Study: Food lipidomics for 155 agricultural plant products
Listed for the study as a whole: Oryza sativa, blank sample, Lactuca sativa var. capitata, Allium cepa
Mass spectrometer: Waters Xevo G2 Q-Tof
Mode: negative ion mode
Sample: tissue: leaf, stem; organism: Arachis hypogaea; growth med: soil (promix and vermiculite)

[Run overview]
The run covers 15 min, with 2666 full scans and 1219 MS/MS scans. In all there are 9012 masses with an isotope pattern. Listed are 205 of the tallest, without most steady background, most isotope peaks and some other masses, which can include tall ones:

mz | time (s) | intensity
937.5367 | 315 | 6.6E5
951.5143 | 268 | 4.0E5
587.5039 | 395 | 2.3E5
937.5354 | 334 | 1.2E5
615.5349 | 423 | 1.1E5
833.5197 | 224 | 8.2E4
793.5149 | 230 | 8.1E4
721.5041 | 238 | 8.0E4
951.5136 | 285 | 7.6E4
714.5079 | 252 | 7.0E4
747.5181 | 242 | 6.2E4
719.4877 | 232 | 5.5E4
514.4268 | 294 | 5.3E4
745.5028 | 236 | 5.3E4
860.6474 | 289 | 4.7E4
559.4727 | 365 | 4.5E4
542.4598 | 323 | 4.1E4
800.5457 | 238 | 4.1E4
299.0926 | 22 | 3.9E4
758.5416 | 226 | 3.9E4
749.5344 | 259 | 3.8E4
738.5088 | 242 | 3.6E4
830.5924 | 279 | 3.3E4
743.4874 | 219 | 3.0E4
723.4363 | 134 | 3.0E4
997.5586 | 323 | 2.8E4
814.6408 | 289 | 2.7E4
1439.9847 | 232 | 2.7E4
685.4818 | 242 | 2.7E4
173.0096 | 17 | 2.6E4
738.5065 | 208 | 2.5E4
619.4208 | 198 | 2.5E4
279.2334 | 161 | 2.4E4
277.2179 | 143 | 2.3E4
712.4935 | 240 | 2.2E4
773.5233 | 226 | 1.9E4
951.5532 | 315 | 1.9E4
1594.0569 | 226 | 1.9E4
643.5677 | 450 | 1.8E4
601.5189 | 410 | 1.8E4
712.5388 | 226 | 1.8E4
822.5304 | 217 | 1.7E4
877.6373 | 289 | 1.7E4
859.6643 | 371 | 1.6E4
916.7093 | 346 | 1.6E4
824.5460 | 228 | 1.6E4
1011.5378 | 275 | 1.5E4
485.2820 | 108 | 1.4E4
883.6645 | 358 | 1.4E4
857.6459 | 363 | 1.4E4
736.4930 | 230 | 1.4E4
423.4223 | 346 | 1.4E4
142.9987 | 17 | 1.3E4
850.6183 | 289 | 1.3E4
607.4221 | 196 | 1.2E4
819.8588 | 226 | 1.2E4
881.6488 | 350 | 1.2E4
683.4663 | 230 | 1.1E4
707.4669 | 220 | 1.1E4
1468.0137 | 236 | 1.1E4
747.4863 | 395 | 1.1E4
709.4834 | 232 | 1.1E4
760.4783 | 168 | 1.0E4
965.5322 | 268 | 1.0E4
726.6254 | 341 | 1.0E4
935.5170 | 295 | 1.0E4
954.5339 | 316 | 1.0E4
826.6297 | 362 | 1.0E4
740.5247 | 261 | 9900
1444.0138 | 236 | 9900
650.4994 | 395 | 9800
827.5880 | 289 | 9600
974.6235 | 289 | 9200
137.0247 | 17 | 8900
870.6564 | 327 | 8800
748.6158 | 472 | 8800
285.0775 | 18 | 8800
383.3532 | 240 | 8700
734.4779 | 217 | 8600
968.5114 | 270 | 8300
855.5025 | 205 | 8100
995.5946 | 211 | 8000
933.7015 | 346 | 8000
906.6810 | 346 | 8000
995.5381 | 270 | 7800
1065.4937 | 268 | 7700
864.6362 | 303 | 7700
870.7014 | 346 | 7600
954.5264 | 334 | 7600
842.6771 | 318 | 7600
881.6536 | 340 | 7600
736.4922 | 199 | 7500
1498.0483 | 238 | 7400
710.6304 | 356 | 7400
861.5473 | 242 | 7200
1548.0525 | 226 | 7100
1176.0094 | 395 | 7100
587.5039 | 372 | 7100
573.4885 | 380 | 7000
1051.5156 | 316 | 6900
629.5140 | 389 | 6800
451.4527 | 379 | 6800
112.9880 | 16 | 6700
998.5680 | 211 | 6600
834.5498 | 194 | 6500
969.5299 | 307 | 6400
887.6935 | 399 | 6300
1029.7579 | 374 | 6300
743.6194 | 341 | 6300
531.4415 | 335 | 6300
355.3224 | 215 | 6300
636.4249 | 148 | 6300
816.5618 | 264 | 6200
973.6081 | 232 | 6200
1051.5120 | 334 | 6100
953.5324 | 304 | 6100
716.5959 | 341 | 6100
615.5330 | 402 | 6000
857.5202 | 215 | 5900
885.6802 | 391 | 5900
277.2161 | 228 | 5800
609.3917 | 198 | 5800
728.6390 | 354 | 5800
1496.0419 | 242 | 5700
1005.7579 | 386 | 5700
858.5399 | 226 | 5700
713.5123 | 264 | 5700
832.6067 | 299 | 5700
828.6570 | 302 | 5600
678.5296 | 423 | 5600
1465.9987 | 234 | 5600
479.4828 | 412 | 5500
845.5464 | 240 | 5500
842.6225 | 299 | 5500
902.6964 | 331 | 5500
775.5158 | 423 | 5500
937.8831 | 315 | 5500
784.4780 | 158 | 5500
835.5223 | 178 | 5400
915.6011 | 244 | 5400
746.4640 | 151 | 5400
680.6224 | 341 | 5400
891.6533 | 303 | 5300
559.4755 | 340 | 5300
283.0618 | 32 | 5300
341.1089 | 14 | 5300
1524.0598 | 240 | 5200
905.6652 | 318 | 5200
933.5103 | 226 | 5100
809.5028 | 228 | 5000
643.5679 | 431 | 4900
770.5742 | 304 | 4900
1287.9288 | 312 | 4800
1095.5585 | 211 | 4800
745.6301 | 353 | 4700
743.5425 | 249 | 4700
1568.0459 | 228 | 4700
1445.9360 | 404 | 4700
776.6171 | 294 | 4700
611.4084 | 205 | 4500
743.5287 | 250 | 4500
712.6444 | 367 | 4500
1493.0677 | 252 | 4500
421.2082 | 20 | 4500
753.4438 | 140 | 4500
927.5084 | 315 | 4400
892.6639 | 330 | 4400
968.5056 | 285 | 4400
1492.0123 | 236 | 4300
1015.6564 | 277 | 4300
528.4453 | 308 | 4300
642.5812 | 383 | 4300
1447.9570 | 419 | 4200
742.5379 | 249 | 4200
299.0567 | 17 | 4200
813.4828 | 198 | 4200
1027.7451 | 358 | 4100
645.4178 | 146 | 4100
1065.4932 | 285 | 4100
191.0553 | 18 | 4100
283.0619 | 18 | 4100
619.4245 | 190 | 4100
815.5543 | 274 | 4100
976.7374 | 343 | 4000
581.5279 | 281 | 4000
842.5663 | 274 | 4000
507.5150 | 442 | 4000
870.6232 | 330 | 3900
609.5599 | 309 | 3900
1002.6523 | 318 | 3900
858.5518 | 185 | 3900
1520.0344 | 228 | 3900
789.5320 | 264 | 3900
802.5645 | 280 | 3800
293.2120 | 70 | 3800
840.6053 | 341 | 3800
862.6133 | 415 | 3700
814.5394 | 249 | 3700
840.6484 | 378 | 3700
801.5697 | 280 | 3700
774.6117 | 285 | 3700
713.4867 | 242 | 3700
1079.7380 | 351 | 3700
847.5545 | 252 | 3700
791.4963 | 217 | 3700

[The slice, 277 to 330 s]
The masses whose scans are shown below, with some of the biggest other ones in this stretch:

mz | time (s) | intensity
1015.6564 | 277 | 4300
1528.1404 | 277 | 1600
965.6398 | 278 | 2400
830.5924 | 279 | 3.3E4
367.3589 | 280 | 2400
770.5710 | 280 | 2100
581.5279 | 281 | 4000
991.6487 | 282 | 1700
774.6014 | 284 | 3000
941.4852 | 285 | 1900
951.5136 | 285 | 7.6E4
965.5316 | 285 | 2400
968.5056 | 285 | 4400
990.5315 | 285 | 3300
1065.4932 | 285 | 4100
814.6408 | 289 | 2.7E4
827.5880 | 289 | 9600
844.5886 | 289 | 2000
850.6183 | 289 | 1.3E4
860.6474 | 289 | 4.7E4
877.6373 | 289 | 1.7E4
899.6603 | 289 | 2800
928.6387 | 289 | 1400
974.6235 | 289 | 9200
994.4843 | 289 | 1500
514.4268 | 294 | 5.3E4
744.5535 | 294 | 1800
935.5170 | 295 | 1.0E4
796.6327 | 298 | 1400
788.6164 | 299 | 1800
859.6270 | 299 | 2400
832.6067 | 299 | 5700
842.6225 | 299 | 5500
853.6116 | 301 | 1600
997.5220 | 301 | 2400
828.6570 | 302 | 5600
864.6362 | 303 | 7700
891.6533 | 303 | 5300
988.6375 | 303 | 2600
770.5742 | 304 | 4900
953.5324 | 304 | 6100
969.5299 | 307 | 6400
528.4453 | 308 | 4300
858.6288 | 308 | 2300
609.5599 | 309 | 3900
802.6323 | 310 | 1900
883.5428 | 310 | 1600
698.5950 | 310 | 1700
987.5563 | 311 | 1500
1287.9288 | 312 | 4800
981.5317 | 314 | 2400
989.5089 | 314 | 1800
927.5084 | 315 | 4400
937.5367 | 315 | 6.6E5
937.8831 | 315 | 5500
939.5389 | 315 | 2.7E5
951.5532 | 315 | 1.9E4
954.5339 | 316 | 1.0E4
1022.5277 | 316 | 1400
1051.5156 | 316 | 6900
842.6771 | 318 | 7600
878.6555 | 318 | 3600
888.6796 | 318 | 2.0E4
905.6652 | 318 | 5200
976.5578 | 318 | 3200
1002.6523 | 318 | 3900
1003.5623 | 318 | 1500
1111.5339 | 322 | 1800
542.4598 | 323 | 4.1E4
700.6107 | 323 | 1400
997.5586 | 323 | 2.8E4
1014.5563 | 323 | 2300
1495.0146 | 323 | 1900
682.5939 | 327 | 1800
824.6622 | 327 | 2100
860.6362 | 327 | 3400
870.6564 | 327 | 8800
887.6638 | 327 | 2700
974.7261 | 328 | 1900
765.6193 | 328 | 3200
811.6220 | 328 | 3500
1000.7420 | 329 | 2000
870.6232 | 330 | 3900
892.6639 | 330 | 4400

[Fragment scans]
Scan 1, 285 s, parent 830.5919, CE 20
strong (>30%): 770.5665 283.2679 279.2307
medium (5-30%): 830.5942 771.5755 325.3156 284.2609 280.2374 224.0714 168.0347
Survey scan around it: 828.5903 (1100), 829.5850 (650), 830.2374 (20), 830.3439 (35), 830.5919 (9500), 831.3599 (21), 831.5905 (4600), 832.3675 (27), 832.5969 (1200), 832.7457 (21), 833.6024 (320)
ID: Composition C45H85NO10P-; not identified further. This scan alone may not settle the call.

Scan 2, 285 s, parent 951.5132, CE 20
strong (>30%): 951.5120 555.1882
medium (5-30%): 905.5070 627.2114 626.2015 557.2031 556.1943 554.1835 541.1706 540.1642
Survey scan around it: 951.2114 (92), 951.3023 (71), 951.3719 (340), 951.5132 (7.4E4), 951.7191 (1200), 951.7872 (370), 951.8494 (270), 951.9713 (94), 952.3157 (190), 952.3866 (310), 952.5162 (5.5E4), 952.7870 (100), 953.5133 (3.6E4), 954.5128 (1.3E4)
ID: Mass differences fit CH2O2 to 905.5070.

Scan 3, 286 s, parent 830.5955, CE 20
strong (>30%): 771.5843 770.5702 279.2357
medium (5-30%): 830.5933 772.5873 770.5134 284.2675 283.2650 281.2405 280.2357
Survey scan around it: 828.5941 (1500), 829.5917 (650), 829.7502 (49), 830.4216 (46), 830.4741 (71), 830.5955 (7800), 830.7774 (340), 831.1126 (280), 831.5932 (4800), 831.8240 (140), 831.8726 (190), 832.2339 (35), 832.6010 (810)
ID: Composition C45H85NO10P-; not identified further.

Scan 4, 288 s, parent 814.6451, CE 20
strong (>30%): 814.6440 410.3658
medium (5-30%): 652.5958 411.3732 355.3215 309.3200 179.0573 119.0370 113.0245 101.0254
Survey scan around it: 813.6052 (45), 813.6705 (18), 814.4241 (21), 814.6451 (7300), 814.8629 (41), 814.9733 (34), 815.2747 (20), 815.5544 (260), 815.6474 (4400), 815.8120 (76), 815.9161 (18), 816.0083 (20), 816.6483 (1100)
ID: A weak lead: HexCer 40:1;O4, C46H89NO10, [M-H]-. (p = 0.65).
Fragment ions:
113.0245: C5H5O3-
119.0370: C7H5NO-•
355.3215: C22H43O3-
410.3658: C25H48NO3-
814.6440: C46H88NO10- precursor

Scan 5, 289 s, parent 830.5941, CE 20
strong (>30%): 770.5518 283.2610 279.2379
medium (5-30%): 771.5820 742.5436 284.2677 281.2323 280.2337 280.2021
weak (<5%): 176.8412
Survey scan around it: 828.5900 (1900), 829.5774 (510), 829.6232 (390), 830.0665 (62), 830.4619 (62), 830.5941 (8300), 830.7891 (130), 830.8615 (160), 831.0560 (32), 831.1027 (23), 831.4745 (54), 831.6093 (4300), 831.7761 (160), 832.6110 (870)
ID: Composition C45H85NO10P-; not identified further. This scan alone may not settle the call. Some main peaks are unassigned, so the spectrum may be mixed.

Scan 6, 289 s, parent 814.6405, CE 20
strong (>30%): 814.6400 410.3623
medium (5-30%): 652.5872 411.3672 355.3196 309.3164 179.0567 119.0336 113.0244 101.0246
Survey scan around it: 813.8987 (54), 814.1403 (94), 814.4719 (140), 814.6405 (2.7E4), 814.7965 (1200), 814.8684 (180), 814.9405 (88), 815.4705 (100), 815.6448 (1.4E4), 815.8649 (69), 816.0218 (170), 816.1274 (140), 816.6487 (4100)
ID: A weak lead: HexCer 40:1;O4, C46H89NO10, [M-H]-. (p = 0.65).
Fragment ions:
101.0246: C4H5O3-
113.0244: C5H5O3-
179.0567: C6H11O6-
309.3164: C21H41O-
355.3196: C22H43O3-
410.3623: C25H48NO3-
652.5872: C40H78NO5-
814.6400: C46H88NO10- precursor

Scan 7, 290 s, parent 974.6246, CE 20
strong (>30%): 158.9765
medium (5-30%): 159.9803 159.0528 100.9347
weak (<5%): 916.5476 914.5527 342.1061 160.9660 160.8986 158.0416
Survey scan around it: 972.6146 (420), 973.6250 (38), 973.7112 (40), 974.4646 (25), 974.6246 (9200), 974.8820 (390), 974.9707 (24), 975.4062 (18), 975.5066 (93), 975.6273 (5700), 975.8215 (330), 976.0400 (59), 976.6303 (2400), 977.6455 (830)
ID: Best ion formula, uncertain: C49H92F3NO12P-. Another ion of the same compound would help confirm this. Some main peaks are unassigned, so the spectrum may be mixed.

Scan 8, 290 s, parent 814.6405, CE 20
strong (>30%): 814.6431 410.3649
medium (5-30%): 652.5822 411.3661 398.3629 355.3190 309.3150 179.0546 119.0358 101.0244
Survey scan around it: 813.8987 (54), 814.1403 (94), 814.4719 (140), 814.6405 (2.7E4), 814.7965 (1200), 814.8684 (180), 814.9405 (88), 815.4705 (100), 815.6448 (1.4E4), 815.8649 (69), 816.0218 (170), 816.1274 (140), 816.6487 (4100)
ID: A weak lead: HexCer 40:1;O4, C46H89NO10, [M-H]-. (p = 0.64).
Fragment ions:
101.0244: C4H5O3-
119.0358: C4H7O4-
309.3150: C21H41O-
398.3629: C24H48NO3-
410.3649: C25H48NO3-
652.5822: C44H76O3-•
814.6431: C46H88NO10- precursor

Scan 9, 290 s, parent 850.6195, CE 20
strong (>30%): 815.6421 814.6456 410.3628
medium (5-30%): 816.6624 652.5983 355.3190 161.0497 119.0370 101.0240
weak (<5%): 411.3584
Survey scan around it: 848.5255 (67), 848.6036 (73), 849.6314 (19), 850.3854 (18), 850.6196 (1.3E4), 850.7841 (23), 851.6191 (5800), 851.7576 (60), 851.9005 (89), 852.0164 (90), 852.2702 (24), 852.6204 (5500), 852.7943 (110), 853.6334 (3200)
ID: Comes out with scan 4, and the two masses fit one molecule, C46H89NO10, as [M-H]- there and [M+Cl]- here. That would make the ion C46H89ClNO10-.

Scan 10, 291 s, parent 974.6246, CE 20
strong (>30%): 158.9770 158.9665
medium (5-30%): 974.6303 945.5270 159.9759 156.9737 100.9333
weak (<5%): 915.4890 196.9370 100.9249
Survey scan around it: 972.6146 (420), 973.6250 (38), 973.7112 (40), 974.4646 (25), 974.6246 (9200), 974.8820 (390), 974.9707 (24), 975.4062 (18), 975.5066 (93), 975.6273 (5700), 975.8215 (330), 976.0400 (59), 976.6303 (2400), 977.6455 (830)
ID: Best ion formula, uncertain: C49H92F3NO12P-. Another ion of the same compound would help confirm this. (p = 0.66).
Fragment ions:
158.9665: C2H2F2O4P-
974.6303: C49H92F3NO12P- precursor

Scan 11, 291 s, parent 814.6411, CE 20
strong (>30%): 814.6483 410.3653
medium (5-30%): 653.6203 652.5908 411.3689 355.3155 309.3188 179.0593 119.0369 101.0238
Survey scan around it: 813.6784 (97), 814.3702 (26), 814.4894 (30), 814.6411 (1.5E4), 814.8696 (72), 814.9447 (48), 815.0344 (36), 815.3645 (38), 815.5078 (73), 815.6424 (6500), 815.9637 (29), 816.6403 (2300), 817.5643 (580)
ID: Mass differences fit C6H10O5 to 652.5908. Low-mass fragments fit 101.0238 C4H5O3-.

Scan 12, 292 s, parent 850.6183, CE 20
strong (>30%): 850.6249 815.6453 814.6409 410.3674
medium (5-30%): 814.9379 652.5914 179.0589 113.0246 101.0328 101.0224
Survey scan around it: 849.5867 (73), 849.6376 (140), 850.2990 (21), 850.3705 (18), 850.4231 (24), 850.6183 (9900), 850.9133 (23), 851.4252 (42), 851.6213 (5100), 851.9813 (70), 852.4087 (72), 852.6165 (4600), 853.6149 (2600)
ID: Elutes with scan 4, and the two masses fit one molecule, C46H89NO10, as [M-H]- there and [M+Cl]- here. Going by this scan only: Mass differences fit HCl to 814.6409. Low-mass fragments fit 113.0246 C5H5O3-.

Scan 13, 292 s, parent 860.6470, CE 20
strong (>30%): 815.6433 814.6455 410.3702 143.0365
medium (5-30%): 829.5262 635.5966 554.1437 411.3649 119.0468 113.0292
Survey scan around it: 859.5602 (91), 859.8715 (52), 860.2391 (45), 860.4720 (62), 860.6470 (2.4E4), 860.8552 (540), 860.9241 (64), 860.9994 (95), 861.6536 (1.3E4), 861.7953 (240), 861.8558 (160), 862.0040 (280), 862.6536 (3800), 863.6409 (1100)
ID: Comes out with scan 4, and the two masses fit one molecule, C46H89NO10, as [M-H]- there and [M+HCOO]- here. That would make the ion C47H90NO12-.

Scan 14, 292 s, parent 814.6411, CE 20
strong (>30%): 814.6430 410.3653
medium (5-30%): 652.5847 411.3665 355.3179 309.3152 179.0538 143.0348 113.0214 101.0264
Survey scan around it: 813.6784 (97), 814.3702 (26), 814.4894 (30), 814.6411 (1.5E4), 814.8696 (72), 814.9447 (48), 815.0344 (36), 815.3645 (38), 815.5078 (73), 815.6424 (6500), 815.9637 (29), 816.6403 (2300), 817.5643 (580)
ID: A weak lead: HexCer 40:1;O4, C46H89NO10, [M-H]-. (p = 0.64).
Fragment ions:
143.0348: C6H7O4-
309.3152: C21H41O-
410.3653: C25H48NO3-
652.5847: C40H78NO5-
814.6430: C46H88NO10- precursor

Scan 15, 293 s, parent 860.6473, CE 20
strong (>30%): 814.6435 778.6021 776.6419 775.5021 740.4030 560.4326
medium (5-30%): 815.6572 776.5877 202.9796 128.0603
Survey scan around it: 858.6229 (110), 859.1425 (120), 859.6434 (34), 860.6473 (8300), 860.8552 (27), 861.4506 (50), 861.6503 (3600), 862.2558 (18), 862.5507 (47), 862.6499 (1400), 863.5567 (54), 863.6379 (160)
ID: Elutes with scan 4, and together they fit one molecule, C46H89NO10, as [M-H]- there and [M+HCOO]- here. That would make the ion C47H90NO12-.

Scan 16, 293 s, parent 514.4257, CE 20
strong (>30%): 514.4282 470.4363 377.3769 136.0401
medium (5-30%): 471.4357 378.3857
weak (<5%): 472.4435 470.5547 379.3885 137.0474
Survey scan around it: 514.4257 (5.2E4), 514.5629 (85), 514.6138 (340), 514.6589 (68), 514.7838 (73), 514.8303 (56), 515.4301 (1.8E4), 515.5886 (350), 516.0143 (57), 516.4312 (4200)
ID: Tentatively N-hexacosanoylanthranilic acid, CCCCCCCCCCCCCCCCCCCCCCCCCC(=O)Nc1ccccc1C(=O)O or a related isomer (C33H57NO3, [M-H]-). (p = 0.50). Likely class: Benzene and substituted derivatives.
Fragment ions:
136.0401: C7H6NO2-
377.3769: C26H49O-
470.4363: C32H56NO- (loss of CO2)
514.4282: C33H56NO3- precursor

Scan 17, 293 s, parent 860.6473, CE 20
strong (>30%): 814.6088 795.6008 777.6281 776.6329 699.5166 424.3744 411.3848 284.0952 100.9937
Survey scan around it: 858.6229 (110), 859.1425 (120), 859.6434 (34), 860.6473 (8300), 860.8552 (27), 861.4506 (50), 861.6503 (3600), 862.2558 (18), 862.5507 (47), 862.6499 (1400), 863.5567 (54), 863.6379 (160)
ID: Comes out with scan 4, and the two masses fit one molecule, C46H89NO10, as [M-H]- there and [M+HCOO]- here. So this ion is probably C47H90NO12-.
Fragment ions:
411.3848: C26H51O3-
795.6008: C46H83O10-
814.6088: C45H84NO11- (loss of C2H6O)

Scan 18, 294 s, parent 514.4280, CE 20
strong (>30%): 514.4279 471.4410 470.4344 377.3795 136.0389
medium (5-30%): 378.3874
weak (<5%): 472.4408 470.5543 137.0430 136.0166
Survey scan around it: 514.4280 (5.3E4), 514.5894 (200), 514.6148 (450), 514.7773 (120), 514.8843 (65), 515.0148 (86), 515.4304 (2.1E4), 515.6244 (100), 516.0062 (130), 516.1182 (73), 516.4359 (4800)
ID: Tentatively N-hexacosanoylanthranilic acid, CCCCCCCCCCCCCCCCCCCCCCCCCC(=O)Nc1ccccc1C(=O)O or a related isomer (C33H57NO3, [M-H]-). (p = 0.50). Likely class: Benzene and substituted derivatives.
Fragment ions:
377.3795: C26H49O-
470.4344: C32H56NO- (loss of CO2)
514.4279: C33H56NO3- precursor

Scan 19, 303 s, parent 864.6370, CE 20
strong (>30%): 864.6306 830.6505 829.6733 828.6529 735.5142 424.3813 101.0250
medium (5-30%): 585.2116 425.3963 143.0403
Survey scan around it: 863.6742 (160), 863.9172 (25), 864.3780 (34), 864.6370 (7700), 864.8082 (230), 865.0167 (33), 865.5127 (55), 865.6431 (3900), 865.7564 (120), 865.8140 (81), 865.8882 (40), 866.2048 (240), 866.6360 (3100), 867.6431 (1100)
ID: Mass differences fit H2S to 830.6505. Low-mass fragments fit 101.0250 C4H5O3-.

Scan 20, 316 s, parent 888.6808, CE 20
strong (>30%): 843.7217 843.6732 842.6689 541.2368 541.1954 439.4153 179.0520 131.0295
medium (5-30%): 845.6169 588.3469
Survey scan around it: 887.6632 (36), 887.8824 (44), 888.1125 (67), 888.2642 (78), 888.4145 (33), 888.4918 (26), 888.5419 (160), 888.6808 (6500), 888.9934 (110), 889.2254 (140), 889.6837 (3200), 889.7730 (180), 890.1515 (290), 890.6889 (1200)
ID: Best ion formula, uncertain: C49H94NO12-. Some main peaks are unassigned, so the spectrum may be mixed.

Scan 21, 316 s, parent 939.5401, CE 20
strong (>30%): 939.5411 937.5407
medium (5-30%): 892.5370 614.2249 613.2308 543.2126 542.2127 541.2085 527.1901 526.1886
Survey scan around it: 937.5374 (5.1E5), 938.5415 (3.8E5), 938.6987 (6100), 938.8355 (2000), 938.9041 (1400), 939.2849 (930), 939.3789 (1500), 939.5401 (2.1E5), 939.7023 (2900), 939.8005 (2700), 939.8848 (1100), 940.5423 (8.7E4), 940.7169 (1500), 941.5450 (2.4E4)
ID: Unassigned.

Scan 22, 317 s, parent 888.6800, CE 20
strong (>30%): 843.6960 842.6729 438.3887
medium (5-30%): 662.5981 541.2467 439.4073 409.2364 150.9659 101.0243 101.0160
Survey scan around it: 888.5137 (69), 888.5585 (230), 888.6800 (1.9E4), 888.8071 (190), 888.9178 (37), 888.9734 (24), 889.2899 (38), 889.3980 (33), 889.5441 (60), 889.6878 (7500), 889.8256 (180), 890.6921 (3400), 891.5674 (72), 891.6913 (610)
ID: Composition C49H94NO12-; not identified further. (p = 1.00). Likely class: Sphingolipids.
Fragment ions:
101.0243: C4H5O3-
409.2364: C26H33O4-
438.3887: C31H50O-•
662.5981: C46H78O2-•
842.6729: C48H92NO10- (loss of CH2O2)

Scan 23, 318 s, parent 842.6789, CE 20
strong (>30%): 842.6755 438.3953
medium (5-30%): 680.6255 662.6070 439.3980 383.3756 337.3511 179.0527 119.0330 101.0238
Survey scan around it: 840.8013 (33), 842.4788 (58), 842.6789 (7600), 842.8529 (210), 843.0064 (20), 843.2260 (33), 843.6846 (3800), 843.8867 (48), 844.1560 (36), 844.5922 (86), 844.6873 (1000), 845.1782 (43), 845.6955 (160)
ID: Comes out with scan 20, and together they fit one molecule, C48H93NO10, as [M+HCOO]- there and [M-H]- here. Likely the lipid HexCer 42:1;O4 (C48H93NO10, [M-H]-). Another ion of the same compound would help confirm this. (p = 0.82).
Fragment ions:
101.0238: C4H5O3-
438.3953: C27H52NO3-
662.6070: C42H80NO4-
842.6755: C48H92NO10- precursor

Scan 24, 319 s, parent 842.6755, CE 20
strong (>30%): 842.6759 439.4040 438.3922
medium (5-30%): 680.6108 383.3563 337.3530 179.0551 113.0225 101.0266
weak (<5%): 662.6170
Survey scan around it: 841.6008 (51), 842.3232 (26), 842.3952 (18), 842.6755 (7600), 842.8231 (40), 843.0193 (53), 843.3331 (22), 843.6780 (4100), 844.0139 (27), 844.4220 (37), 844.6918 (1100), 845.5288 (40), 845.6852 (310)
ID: Comes out with scan 20, and the two masses fit one molecule, C48H93NO10, as [M+HCOO]- there and [M-H]- here. Lipid HexCer 42:1;O4 (C48H93NO10, [M-H]-); chains and positions are not fixed. (p = 0.96).
Fragment ions:
179.0551: C6H11O6-
438.3922: C27H52NO3-
842.6759: C48H92NO10- precursor

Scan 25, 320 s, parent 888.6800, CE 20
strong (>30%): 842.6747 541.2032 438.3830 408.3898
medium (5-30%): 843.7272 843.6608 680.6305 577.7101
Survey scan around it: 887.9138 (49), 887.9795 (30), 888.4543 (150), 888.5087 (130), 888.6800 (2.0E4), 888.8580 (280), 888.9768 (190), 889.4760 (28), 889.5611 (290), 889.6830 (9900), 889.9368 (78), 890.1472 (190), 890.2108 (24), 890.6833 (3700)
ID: Appears at about the same time as scan 23, and the two masses fit one molecule, C48H93NO10, as [M-H]- there and [M+HCOO]- here. The ion is then C49H94NO12-.

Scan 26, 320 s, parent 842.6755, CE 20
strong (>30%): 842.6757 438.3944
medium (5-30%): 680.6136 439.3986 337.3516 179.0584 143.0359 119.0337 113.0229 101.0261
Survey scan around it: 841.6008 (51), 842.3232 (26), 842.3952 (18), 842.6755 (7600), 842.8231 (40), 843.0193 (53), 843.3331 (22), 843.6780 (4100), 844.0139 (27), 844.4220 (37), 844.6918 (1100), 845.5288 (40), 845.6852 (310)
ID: Appears at about the same time as scan 20, and together they fit one molecule, C48H93NO10, as [M+HCOO]- there and [M-H]- here. Lipid HexCer 42:1;O4 (C48H93NO10, [M-H]-); chains and positions are not fixed. (p = 0.95).
Fragment ions:
179.0584: C9H9NO3-•
438.3944: C27H52NO3-
680.6136: C46H80O3-•
842.6757: C48H92NO10- precursor

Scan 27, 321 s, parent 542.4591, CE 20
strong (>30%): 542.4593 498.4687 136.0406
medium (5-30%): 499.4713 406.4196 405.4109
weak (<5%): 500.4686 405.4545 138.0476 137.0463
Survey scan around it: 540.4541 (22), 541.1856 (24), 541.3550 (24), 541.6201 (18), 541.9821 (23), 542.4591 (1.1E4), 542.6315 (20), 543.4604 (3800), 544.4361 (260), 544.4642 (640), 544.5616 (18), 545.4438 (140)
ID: Best ion formula, uncertain: C35H60NO3-. (p = 0.74). Likely class: Benzene and substituted derivatives. This scan alone may not settle the call.
Fragment ions:
136.0406: C7H6NO2-
405.4109: C28H53O-
498.4687: C34H60NO- (loss of CO2)
542.4593: C35H60NO3- precursor

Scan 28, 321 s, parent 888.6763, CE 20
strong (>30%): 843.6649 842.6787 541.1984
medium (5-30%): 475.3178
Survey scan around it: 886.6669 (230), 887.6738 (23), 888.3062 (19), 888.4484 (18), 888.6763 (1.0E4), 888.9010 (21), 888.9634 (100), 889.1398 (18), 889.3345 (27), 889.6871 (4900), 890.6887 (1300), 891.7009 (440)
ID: Appears at about the same time as scan 23, and the two masses fit one molecule, C48H93NO10, as [M-H]- there and [M+HCOO]- here. The ion is then C49H94NO12-.

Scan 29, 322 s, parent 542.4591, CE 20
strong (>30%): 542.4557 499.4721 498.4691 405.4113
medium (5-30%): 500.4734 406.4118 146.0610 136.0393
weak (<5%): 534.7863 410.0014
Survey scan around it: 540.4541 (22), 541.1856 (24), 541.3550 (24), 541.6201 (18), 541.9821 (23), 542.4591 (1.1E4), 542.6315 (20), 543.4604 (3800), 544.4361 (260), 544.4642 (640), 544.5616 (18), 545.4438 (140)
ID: Tentatively 2-(octacosanoylamino)benzoic acid, CCCCCCCCCCCCCCCCCCCCCCCCCCCC(=O)Nc1ccccc1C(=O)O or a related isomer (C35H61NO3, [M-H]-). (p = 0.59). Likely class: Benzene and substituted derivatives.
Fragment ions:
136.0393: C7H6NO2-
146.0610: C9H8NO-
405.4113: C28H53O-
498.4691: C34H60NO- (loss of CO2)
542.4557: C35H60NO3- precursor

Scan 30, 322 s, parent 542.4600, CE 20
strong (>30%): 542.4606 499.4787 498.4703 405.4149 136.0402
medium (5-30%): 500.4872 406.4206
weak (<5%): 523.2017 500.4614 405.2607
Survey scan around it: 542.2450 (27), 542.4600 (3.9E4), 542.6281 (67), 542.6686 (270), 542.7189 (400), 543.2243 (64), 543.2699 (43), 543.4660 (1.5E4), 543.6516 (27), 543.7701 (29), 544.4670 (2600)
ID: Best ion formula, uncertain: C35H60NO3-. (p = 0.74). Likely class: Benzene and substituted derivatives. This scan alone may not settle the call.
Fragment ions:
136.0402: C7H6NO2-
498.4703: C34H60NO- (loss of CO2)
542.4606: C35H60NO3- precursor

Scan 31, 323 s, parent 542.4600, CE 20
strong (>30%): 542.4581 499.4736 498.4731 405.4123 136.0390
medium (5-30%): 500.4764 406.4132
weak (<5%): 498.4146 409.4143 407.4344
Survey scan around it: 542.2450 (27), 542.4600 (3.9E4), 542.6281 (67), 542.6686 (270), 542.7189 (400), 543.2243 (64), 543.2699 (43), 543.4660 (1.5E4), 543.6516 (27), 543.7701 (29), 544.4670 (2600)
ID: Best ion formula, uncertain: C35H60NO3-. This scan alone may not settle the call.

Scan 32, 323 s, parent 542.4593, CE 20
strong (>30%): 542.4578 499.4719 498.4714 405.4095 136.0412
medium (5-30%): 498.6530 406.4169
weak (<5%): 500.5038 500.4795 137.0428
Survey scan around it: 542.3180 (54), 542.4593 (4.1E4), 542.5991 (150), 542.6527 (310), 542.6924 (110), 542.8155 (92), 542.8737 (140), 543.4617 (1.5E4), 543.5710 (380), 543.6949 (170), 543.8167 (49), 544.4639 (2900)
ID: Best ion formula, uncertain: C35H60NO3-. This scan alone may not settle the call.

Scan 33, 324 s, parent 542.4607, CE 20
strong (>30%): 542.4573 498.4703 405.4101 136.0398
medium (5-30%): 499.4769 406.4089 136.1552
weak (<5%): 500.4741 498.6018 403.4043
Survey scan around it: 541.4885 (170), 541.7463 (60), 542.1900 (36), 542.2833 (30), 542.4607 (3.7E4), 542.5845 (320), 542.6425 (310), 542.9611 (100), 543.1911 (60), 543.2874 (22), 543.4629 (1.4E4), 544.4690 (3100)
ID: Best ion formula, uncertain: C35H60NO3-. (p = 0.74). Likely class: Benzene and substituted derivatives. This scan alone may not settle the call.
Fragment ions:
136.0398: C7H6NO2-
405.4101: C28H53O-
498.4703: C34H60NO- (loss of CO2)
542.4573: C35H60NO3- precursor

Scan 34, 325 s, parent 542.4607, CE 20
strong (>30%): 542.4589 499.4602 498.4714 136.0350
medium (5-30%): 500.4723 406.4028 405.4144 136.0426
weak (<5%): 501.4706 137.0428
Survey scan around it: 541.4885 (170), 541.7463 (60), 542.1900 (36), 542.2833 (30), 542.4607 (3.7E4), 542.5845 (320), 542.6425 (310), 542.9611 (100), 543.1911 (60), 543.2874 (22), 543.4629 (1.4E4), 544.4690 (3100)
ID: Best ion formula, uncertain: C35H60NO3-. This scan alone may not settle the call.

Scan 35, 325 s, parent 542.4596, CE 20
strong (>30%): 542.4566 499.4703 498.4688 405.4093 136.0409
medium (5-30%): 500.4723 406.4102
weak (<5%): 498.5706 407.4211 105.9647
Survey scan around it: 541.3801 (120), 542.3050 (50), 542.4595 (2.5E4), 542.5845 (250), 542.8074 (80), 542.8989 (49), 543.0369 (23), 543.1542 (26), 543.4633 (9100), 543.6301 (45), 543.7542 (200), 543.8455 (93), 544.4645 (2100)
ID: Best ion formula, uncertain: C35H60NO3-. (p = 0.75). Likely class: Benzene and substituted derivatives.
Fragment ions:
136.0409: C7H6NO2-
405.4093: C28H53O-
498.4688: C34H60NO- (loss of CO2)
542.4566: C35H60NO3- precursor

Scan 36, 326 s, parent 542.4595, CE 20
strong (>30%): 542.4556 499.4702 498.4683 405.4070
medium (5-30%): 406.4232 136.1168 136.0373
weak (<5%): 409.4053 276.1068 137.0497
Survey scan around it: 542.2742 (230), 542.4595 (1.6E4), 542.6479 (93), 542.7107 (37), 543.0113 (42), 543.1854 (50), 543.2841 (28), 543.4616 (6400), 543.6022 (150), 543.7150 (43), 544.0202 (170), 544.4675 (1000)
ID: Best ion formula, uncertain: C35H60NO3-. This scan alone may not settle the call.

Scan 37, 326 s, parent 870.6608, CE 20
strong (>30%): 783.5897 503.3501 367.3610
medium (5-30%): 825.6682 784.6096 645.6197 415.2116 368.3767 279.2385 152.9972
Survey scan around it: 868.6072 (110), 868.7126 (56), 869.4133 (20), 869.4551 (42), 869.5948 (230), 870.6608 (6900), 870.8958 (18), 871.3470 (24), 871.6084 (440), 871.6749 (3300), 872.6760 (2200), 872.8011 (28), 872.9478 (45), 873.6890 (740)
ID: Best ion formula, uncertain: C49H93NO9P-. This scan alone may not settle the call. (p = 0.77).
Fragment ions:
503.3501: C27H52O6P-
645.6197: C43H81O3-
783.5897: C45H84O8P- (loss of C4H9NO)

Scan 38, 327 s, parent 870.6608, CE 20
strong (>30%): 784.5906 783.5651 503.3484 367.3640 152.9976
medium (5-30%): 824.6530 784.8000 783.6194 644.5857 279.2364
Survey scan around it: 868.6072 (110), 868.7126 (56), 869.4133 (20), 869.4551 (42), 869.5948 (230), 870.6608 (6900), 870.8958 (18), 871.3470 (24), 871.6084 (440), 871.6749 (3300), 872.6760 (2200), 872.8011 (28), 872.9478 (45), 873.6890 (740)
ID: Best ion formula, uncertain: C49H93NO9P-.

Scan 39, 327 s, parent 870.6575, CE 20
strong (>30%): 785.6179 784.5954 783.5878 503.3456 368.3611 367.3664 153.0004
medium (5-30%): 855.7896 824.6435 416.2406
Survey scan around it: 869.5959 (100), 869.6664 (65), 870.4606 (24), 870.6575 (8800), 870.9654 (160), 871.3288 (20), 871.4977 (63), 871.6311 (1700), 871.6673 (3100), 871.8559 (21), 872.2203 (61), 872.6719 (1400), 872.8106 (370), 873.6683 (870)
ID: Best ion formula, uncertain: C49H93NO9P-. This scan alone may not settle the call.

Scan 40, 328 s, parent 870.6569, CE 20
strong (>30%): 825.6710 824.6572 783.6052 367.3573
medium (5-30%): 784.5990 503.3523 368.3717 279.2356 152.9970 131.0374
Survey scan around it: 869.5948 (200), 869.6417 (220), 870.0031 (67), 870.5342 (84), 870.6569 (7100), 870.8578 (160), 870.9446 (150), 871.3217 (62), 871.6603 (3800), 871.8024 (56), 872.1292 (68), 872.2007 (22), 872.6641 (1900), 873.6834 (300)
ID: Best ion formula, uncertain: C49H93NO9P-.

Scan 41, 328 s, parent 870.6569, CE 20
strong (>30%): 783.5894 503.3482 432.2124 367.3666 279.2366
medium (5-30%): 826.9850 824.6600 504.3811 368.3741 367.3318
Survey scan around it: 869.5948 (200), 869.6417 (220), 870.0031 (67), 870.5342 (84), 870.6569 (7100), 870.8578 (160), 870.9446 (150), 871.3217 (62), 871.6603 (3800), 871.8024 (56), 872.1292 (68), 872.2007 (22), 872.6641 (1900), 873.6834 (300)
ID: Best ion formula, uncertain: C49H93NO9P-. This scan alone may not settle the call.

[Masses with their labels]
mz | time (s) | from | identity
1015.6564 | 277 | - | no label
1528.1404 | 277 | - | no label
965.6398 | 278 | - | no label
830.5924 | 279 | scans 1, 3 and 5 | probably C45H85NO10P-
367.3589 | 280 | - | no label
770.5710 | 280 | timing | probably an in-source fragment of the molecule that gives 830.5924 (C45H85NO10P-)
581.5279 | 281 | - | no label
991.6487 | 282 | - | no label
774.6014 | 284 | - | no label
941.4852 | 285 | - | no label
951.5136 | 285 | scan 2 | no label
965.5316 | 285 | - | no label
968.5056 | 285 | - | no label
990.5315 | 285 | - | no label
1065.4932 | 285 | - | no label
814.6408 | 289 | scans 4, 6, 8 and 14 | tentatively HexCer 40:1;O4, C46H89NO10 [M-H]-
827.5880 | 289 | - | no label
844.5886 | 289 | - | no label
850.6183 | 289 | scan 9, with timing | probably [M+Cl]- of the molecule that gives 814.6408 (tentatively HexCer 40:1;O4)
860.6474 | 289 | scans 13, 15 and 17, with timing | probably [M+HCOO]- of the molecule that gives 814.6408 (tentatively HexCer 40:1;O4)
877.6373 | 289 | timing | probably [M+NO3]- of the molecule that gives 814.6408 (tentatively HexCer 40:1;O4)
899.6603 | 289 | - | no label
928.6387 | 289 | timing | probably [M+CF3COO]- of the molecule that gives 814.6408 (tentatively HexCer 40:1;O4)
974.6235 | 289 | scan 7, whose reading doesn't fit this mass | no label
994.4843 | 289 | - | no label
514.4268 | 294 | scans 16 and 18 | tentatively N-hexacosanoylanthranilic acid or an isomer, C33H57NO3 [M-H]-
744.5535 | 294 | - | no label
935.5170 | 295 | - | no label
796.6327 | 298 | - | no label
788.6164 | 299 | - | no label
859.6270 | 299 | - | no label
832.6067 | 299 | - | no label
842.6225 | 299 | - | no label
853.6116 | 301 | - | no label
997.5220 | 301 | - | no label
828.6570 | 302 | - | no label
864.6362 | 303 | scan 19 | no label
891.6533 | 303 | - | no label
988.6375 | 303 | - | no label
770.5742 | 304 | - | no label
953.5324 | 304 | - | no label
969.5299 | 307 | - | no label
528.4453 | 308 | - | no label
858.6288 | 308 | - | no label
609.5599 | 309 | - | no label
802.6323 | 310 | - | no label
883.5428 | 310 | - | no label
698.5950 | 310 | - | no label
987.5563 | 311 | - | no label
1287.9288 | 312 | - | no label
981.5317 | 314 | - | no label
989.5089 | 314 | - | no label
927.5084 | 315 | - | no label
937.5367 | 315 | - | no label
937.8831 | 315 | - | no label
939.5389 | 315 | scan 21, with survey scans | probably an isotope peak of 937.5367
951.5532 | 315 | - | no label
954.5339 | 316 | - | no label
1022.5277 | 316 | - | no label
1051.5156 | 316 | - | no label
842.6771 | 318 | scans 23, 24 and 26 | likely HexCer 42:1;O4, C48H93NO10 [M-H]-
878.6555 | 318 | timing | probably [M+Cl]- of the molecule that gives 842.6771 (likely HexCer 42:1;O4)
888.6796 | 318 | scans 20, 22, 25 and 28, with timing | probably [M+HCOO]- of the molecule that gives 842.6771 (likely HexCer 42:1;O4)
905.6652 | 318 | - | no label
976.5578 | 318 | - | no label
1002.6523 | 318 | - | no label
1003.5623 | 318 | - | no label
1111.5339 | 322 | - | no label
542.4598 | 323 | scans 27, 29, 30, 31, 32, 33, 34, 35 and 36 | tentatively 2-(octacosanoylamino)benzoic acid or an isomer, C35H61NO3 [M-H]-
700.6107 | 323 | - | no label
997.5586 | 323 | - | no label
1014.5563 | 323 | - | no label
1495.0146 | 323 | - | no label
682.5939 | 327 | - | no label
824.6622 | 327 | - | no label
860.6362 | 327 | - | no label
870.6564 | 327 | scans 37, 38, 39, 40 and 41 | tentatively C49H93NO9P-
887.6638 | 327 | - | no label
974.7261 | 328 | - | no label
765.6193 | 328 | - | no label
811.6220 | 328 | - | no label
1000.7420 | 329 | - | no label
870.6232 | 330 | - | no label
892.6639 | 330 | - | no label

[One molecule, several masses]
- At 289 s, 5 masses probably come from one molecule, tentatively HexCer 40:1;O4 (C46H89NO10): 814.6408 [M-H]-, 860.6474 [M+HCOO]-, 850.6183 [M+Cl]-, 877.6373 [M+NO3]- and 928.6387 [M+CF3COO]-.
- At 318 s, 3 masses probably come from one molecule, likely HexCer 42:1;O4 (C48H93NO10): 842.6771 [M-H]-, 888.6796 [M+HCOO]- and 878.6555 [M+Cl]-.